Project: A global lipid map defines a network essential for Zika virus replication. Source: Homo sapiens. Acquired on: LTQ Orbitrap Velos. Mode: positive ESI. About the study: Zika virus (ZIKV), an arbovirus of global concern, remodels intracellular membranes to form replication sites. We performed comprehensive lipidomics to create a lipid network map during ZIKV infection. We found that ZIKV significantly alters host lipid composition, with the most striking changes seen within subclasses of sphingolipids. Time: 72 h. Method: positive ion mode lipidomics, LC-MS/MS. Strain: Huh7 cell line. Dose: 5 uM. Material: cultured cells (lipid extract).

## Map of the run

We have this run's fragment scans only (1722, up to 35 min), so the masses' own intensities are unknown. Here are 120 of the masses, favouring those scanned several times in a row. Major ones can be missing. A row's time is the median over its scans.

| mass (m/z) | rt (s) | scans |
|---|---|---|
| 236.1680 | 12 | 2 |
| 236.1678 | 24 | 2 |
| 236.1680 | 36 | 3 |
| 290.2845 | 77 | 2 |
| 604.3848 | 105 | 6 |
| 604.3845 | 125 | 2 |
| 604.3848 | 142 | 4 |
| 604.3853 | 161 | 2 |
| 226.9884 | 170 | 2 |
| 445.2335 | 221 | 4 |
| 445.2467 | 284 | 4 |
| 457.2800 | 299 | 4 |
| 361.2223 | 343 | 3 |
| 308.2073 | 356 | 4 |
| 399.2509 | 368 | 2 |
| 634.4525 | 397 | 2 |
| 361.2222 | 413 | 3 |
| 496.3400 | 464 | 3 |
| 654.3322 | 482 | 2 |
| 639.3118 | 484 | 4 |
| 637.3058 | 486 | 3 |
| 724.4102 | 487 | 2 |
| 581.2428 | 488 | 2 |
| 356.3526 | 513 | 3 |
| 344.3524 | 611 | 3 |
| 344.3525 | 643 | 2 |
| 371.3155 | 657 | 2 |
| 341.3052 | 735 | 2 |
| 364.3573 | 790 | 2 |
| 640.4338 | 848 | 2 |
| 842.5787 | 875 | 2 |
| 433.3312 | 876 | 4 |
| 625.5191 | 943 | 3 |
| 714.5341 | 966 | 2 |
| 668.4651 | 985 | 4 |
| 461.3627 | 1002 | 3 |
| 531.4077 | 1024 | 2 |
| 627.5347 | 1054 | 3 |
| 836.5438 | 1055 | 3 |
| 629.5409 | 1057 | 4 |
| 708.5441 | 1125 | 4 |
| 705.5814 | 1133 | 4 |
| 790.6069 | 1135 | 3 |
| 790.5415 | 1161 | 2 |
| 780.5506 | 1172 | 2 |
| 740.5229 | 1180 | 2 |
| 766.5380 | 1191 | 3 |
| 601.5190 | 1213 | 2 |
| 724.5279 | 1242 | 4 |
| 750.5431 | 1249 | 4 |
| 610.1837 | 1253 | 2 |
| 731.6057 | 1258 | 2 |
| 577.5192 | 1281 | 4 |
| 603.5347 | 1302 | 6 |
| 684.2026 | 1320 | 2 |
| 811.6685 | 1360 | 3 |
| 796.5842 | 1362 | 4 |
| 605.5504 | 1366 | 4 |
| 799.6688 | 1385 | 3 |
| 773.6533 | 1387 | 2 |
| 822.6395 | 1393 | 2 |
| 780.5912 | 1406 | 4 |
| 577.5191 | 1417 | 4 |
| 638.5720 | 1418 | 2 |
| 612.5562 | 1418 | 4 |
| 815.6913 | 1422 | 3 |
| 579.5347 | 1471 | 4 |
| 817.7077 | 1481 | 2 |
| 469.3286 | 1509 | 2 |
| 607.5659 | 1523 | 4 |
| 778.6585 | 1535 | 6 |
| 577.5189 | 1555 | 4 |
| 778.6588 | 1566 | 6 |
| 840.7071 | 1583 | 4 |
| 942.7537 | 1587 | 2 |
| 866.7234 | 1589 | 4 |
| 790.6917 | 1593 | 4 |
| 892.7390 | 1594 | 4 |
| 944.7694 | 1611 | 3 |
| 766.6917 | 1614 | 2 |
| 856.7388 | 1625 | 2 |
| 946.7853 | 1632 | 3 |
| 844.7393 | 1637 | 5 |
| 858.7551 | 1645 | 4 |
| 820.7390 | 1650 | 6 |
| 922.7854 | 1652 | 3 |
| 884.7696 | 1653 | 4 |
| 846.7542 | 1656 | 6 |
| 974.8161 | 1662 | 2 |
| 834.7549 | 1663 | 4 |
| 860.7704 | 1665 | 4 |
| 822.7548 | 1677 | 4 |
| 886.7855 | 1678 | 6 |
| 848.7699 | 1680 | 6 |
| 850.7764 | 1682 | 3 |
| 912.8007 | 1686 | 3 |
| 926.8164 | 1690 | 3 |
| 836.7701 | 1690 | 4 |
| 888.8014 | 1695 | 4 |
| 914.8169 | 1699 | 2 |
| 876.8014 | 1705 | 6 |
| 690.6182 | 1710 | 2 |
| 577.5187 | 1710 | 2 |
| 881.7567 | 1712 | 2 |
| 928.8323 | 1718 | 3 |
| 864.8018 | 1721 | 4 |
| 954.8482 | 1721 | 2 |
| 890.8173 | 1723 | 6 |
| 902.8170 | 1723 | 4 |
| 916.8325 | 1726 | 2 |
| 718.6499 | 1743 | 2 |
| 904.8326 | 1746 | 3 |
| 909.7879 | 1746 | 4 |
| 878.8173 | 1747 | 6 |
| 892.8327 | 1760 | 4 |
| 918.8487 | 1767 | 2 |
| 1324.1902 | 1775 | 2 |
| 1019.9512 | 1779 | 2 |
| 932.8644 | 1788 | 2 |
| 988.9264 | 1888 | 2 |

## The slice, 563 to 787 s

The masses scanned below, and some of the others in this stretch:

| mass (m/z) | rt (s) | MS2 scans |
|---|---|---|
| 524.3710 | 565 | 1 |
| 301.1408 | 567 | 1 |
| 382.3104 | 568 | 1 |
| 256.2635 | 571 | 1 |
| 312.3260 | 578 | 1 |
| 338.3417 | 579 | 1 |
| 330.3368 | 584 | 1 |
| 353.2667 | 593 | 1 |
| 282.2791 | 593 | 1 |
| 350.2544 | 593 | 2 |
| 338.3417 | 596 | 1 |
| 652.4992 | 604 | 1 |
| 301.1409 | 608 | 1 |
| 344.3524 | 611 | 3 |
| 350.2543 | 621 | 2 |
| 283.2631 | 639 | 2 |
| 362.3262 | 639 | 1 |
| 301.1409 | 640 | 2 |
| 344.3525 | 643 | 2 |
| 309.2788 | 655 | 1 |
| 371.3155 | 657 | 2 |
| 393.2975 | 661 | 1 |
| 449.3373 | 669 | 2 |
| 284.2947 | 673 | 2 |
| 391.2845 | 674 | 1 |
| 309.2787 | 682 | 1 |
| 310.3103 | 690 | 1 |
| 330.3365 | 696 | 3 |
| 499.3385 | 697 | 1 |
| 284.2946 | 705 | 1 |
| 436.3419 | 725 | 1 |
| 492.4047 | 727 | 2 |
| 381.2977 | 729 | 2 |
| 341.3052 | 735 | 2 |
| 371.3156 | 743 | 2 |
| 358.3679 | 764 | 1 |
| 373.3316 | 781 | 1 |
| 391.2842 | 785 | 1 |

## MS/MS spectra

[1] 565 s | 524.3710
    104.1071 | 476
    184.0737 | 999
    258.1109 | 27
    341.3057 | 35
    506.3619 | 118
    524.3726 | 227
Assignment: LPC 18:0, C26H54NO7P, [M+H]+; lysophosphatidylcholine by its class-specific fragments. The spectrum gives chain length, not branching or attachment site.
Fragment ions:
104.1071 = C5H14NO+
184.0737 = C5H15NO4P+
506.3619 = C26H53NO6P+ loss of H2O
524.3726 = C26H55NO7P+ (precursor)

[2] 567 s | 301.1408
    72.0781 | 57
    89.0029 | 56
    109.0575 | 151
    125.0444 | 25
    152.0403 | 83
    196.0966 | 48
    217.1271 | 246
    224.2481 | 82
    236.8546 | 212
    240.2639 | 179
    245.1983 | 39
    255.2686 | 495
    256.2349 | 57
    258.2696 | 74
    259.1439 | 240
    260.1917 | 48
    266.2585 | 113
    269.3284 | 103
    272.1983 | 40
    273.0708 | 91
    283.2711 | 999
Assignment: Ion formula C16H22NaO4+; adduct and structure open. This ion alone may not settle the call. Some main peaks are unassigned, so the spectrum may be mixed.

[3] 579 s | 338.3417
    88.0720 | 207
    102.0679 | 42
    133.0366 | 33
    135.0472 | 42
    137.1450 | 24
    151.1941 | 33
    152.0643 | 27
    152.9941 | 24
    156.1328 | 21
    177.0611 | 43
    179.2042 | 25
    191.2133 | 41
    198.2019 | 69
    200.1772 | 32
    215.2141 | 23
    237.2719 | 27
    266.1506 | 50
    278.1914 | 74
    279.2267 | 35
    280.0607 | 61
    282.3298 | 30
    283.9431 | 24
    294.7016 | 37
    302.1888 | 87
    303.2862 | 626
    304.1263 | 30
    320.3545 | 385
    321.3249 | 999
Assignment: Ion formula probably C22H44NO+. The call may need more than this one scan. Some main peaks are unassigned, so the spectrum may be mixed.

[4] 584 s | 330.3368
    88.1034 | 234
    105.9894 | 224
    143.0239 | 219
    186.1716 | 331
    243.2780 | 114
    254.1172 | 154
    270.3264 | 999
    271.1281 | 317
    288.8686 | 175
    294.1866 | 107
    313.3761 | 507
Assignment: Ion formula probably C20H44NO2+. Some main peaks are unassigned, so the spectrum may be mixed.

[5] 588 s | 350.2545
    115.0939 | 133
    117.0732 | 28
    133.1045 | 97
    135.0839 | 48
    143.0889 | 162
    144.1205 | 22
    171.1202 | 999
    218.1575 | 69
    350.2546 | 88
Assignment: Formula candidates: C18H40NOS2+, score 0.17. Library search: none.

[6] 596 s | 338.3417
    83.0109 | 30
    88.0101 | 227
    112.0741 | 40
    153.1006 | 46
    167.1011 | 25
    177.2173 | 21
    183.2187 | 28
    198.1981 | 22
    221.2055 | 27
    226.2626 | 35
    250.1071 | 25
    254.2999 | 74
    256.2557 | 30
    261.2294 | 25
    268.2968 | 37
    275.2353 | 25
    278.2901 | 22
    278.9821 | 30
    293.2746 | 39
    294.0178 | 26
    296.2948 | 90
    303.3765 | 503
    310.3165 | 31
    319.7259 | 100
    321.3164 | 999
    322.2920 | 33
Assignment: Ion formula C22H44NO+; adduct and structure open. Estimated probability 0.94.
Fragment ions:
296.2948 = C19H38NO+ loss of C3H6
321.3164 = C22H41O+ loss of NH3

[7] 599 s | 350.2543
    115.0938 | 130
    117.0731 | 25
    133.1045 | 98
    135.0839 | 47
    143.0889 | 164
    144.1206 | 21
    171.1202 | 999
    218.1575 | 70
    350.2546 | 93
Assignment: Formula candidates: C18H40NOS2+, score 0.12. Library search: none.

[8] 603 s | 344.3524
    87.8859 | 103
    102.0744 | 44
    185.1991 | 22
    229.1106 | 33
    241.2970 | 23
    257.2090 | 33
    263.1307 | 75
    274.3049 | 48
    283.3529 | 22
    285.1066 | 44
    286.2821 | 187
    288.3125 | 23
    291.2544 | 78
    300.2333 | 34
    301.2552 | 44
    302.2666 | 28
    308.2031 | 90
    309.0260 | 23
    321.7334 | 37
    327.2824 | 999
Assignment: Ion formula probably C21H46NO2+.

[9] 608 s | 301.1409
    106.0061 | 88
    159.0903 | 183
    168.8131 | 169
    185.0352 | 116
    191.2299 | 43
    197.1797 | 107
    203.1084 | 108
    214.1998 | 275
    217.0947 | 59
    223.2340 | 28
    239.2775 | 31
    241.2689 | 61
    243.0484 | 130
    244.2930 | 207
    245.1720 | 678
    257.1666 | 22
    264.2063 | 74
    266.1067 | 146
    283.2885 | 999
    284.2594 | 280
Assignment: Ion formula probably C16H22NaO4+. This ion alone may not settle the call. Some main peaks are unassigned, so the spectrum may be mixed.

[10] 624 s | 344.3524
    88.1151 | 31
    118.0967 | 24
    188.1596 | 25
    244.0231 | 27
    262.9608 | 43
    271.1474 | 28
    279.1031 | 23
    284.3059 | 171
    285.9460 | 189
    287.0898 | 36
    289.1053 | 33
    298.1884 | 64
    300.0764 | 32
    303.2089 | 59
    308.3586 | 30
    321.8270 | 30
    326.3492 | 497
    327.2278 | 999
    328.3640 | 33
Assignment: Ion formula probably C21H46NO2+. This scan alone may not settle the call.

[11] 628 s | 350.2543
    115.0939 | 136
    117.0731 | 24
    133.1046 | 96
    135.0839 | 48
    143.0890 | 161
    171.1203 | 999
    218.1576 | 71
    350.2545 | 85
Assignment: Formula candidates: C18H40NOS2+, score 0.21. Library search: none.

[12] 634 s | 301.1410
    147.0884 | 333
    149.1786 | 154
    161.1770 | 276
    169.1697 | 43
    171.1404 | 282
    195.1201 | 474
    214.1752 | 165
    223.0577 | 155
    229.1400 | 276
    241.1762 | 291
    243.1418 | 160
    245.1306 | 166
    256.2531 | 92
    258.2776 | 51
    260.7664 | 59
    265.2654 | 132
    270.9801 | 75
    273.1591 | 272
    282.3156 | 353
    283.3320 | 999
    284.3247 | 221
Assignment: Ion formula C16H22NaO4+; adduct and structure open. This ion alone may not settle the call. Some main peaks are unassigned, so the spectrum may be mixed.

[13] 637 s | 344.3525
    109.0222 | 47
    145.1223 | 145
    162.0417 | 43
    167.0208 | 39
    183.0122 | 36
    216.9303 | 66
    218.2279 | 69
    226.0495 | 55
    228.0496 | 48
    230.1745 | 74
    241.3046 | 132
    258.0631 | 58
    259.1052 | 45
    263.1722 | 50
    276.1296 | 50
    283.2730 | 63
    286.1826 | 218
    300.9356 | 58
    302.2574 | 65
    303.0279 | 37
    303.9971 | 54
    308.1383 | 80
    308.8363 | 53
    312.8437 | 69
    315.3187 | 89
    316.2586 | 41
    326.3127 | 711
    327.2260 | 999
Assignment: Ion formula probably C21H46NO2+.

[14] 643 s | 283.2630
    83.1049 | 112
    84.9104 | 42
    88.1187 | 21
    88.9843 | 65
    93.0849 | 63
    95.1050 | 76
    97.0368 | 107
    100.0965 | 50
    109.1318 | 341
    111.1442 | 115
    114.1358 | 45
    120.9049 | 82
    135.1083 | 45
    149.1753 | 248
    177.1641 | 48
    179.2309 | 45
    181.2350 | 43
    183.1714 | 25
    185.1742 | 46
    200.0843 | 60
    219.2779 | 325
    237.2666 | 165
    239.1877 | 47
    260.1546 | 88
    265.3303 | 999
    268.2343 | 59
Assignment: Ion formula probably C18H35O2+. Some main peaks are unassigned, so the spectrum may be mixed.

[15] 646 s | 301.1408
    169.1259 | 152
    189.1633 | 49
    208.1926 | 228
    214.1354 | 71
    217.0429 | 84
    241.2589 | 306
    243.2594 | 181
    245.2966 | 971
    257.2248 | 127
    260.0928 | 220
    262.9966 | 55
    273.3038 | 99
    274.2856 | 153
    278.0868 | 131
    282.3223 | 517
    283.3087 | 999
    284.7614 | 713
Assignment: Ion formula C16H22NaO4+; adduct and structure open. This scan alone may not settle the call. Some main peaks are unassigned, so the spectrum may be mixed.

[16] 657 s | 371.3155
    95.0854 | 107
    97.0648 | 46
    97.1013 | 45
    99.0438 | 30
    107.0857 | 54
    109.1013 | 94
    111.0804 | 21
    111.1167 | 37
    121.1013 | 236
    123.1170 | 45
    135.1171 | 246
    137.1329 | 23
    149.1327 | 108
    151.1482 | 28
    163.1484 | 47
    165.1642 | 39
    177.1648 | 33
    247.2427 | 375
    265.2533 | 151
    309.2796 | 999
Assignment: Ion C22H43O4+, likely [M+H]+ of C22H42O4; structure open. Estimated probability 1.00.
Possible structures for C22H42O4 [M+H]+ (probability):
0.48 2-(2-hydroxyethoxy)ethyl (Z)-octadec-9-enoate, CCCCCCCCC=CCCCCCCCC(=O)OCCOCCO
0.52 not listed
Fragment ions:
95.0854 = C7H11+
97.0648 = C6H9O+
97.1013 = C7H13+
107.0857 = C8H11+
109.1013 = C8H13+
121.1013 = C9H13+
123.1170 = C9H15+
135.1171 = C10H15+
149.1327 = C11H17+
163.1484 = C12H19+
265.2533 = C18H33O+
309.2796 = C20H37O2+ loss of C2H6O2

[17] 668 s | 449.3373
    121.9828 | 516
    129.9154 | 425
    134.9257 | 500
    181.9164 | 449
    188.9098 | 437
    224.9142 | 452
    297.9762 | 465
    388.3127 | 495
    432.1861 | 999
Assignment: Ion formula probably C26H45N2O4+. This scan alone may not settle the call. Some main peaks are unassigned, so the spectrum may be mixed.

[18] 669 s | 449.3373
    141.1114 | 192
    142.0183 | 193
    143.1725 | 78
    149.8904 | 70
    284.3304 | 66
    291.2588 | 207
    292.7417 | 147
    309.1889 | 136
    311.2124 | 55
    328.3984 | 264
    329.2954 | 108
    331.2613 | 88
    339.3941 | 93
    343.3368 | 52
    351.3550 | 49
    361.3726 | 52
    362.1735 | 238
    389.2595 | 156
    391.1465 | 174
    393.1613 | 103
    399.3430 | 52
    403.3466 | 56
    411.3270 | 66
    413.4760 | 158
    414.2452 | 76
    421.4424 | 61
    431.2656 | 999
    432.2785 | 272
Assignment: Ion formula probably C26H45N2O4+. This scan alone may not settle the call. Some main peaks are unassigned, so the spectrum may be mixed.

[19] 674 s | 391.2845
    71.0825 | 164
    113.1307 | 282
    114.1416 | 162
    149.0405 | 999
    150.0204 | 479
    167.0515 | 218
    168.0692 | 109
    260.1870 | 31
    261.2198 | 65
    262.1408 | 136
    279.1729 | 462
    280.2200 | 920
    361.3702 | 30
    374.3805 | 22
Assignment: Ion formula C24H39O4+; adduct and structure open. This scan alone may not settle the call. Some main peaks are unassigned, so the spectrum may be mixed.

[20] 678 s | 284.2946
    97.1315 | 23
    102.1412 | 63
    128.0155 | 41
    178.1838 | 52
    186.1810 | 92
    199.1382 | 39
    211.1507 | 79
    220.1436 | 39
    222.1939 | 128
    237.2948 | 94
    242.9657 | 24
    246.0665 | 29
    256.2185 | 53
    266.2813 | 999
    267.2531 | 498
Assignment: Ion formula C18H38NO+; adduct and structure open.

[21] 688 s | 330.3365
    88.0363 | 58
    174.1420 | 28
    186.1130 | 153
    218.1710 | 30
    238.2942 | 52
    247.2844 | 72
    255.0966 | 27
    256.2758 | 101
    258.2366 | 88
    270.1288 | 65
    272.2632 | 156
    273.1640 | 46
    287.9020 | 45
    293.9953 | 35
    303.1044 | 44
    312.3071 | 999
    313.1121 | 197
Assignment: Ion formula probably C20H44NO2+.

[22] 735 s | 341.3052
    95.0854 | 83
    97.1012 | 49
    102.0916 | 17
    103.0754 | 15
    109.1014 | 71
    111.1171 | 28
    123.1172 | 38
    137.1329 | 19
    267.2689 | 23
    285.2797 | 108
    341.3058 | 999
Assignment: Ion formula C21H41O3+; adduct and structure open. Estimated probability 1.00. Class: Glycerolipids.
Fragment ions:
95.0854 = C7H11+
97.1012 = C7H13+
103.0754 = C5H11O2+
109.1014 = C8H13+
111.1171 = C8H15+
123.1172 = C9H15+
137.1329 = C10H17+
267.2689 = C18H35O+ loss of C3H6O2
285.2797 = C18H37O2+ loss of C3H4O
341.3058 = C21H41O3+ (precursor)

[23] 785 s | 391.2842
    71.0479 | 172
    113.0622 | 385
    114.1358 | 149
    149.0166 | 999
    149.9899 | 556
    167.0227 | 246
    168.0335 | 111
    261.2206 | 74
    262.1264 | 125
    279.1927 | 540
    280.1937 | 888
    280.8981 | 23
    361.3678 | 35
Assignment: Ion formula probably C24H39O4+. This scan alone may not settle the call. Some main peaks are unassigned, so the spectrum may be mixed.

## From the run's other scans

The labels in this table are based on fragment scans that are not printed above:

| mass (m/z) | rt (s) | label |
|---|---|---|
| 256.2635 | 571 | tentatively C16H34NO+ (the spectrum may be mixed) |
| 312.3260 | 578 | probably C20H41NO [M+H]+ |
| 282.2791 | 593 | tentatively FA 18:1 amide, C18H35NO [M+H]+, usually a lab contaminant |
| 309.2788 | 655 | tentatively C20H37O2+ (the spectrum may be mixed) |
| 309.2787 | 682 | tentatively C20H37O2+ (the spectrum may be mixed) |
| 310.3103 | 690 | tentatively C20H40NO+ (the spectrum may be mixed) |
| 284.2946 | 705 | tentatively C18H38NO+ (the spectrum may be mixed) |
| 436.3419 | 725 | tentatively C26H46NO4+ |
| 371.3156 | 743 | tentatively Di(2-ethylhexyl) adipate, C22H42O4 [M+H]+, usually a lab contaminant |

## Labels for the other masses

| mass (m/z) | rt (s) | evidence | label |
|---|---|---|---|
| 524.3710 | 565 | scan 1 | LPC 18:0, C26H54NO7P [M+H]+ |
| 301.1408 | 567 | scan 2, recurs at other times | probably C16H22NaO4+ (the spectrum may be mixed) (perhaps background, or a peak's tail) |
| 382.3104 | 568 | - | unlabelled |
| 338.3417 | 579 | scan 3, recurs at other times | tentatively C22H44NO+ (the spectrum may be mixed) (perhaps background, or a peak's tail) |
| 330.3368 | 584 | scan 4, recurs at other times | tentatively C20H44NO2+ (the spectrum may be mixed) (perhaps background, or a peak's tail) |
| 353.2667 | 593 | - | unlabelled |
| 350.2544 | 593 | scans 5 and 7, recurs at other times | unlabelled (perhaps background, or a peak's tail) |
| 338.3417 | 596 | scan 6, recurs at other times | C22H44NO+ (perhaps background, or a peak's tail) |
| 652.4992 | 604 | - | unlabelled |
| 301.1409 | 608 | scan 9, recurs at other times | tentatively C16H22NaO4+ (the spectrum may be mixed) (perhaps background, or a peak's tail) |
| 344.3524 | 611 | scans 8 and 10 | tentatively C21H46NO2+ |
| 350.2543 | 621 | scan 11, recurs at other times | unlabelled (perhaps background, or a peak's tail) |
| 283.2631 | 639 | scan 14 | tentatively C18H35O2+ (the spectrum may be mixed) |
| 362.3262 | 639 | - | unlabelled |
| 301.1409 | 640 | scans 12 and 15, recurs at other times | probably C16H22NaO4+ (the spectrum may be mixed) (perhaps background, or a peak's tail) |
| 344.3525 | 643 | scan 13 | tentatively C21H46NO2+ |
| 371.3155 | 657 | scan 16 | probably C22H42O4 [M+H]+ |
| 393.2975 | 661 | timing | probably [M+Na]+ of the molecule that gives 371.3155 (C22H42O4) |
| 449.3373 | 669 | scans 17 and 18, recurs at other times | tentatively C26H45N2O4+ (the spectrum may be mixed) (perhaps background, or a peak's tail) |
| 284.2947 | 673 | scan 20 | probably C18H38NO+ |
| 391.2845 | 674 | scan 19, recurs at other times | probably C24H39O4+ (the spectrum may be mixed) (perhaps background, or a peak's tail) |
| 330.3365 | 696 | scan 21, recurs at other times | tentatively C20H44NO2+ (perhaps background, or a peak's tail) |
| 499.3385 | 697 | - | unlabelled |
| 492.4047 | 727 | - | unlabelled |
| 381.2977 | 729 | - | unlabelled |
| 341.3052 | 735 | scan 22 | C21H41O3+ |
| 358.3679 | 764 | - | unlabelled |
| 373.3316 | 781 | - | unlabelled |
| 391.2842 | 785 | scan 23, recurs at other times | tentatively C24H39O4+ (the spectrum may be mixed) (perhaps background, or a peak's tail) |

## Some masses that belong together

- At 657 s, 2 masses probably come from one molecule, C22H42O4: 371.3155 [M+H]+ and 393.2975 [M+Na]+.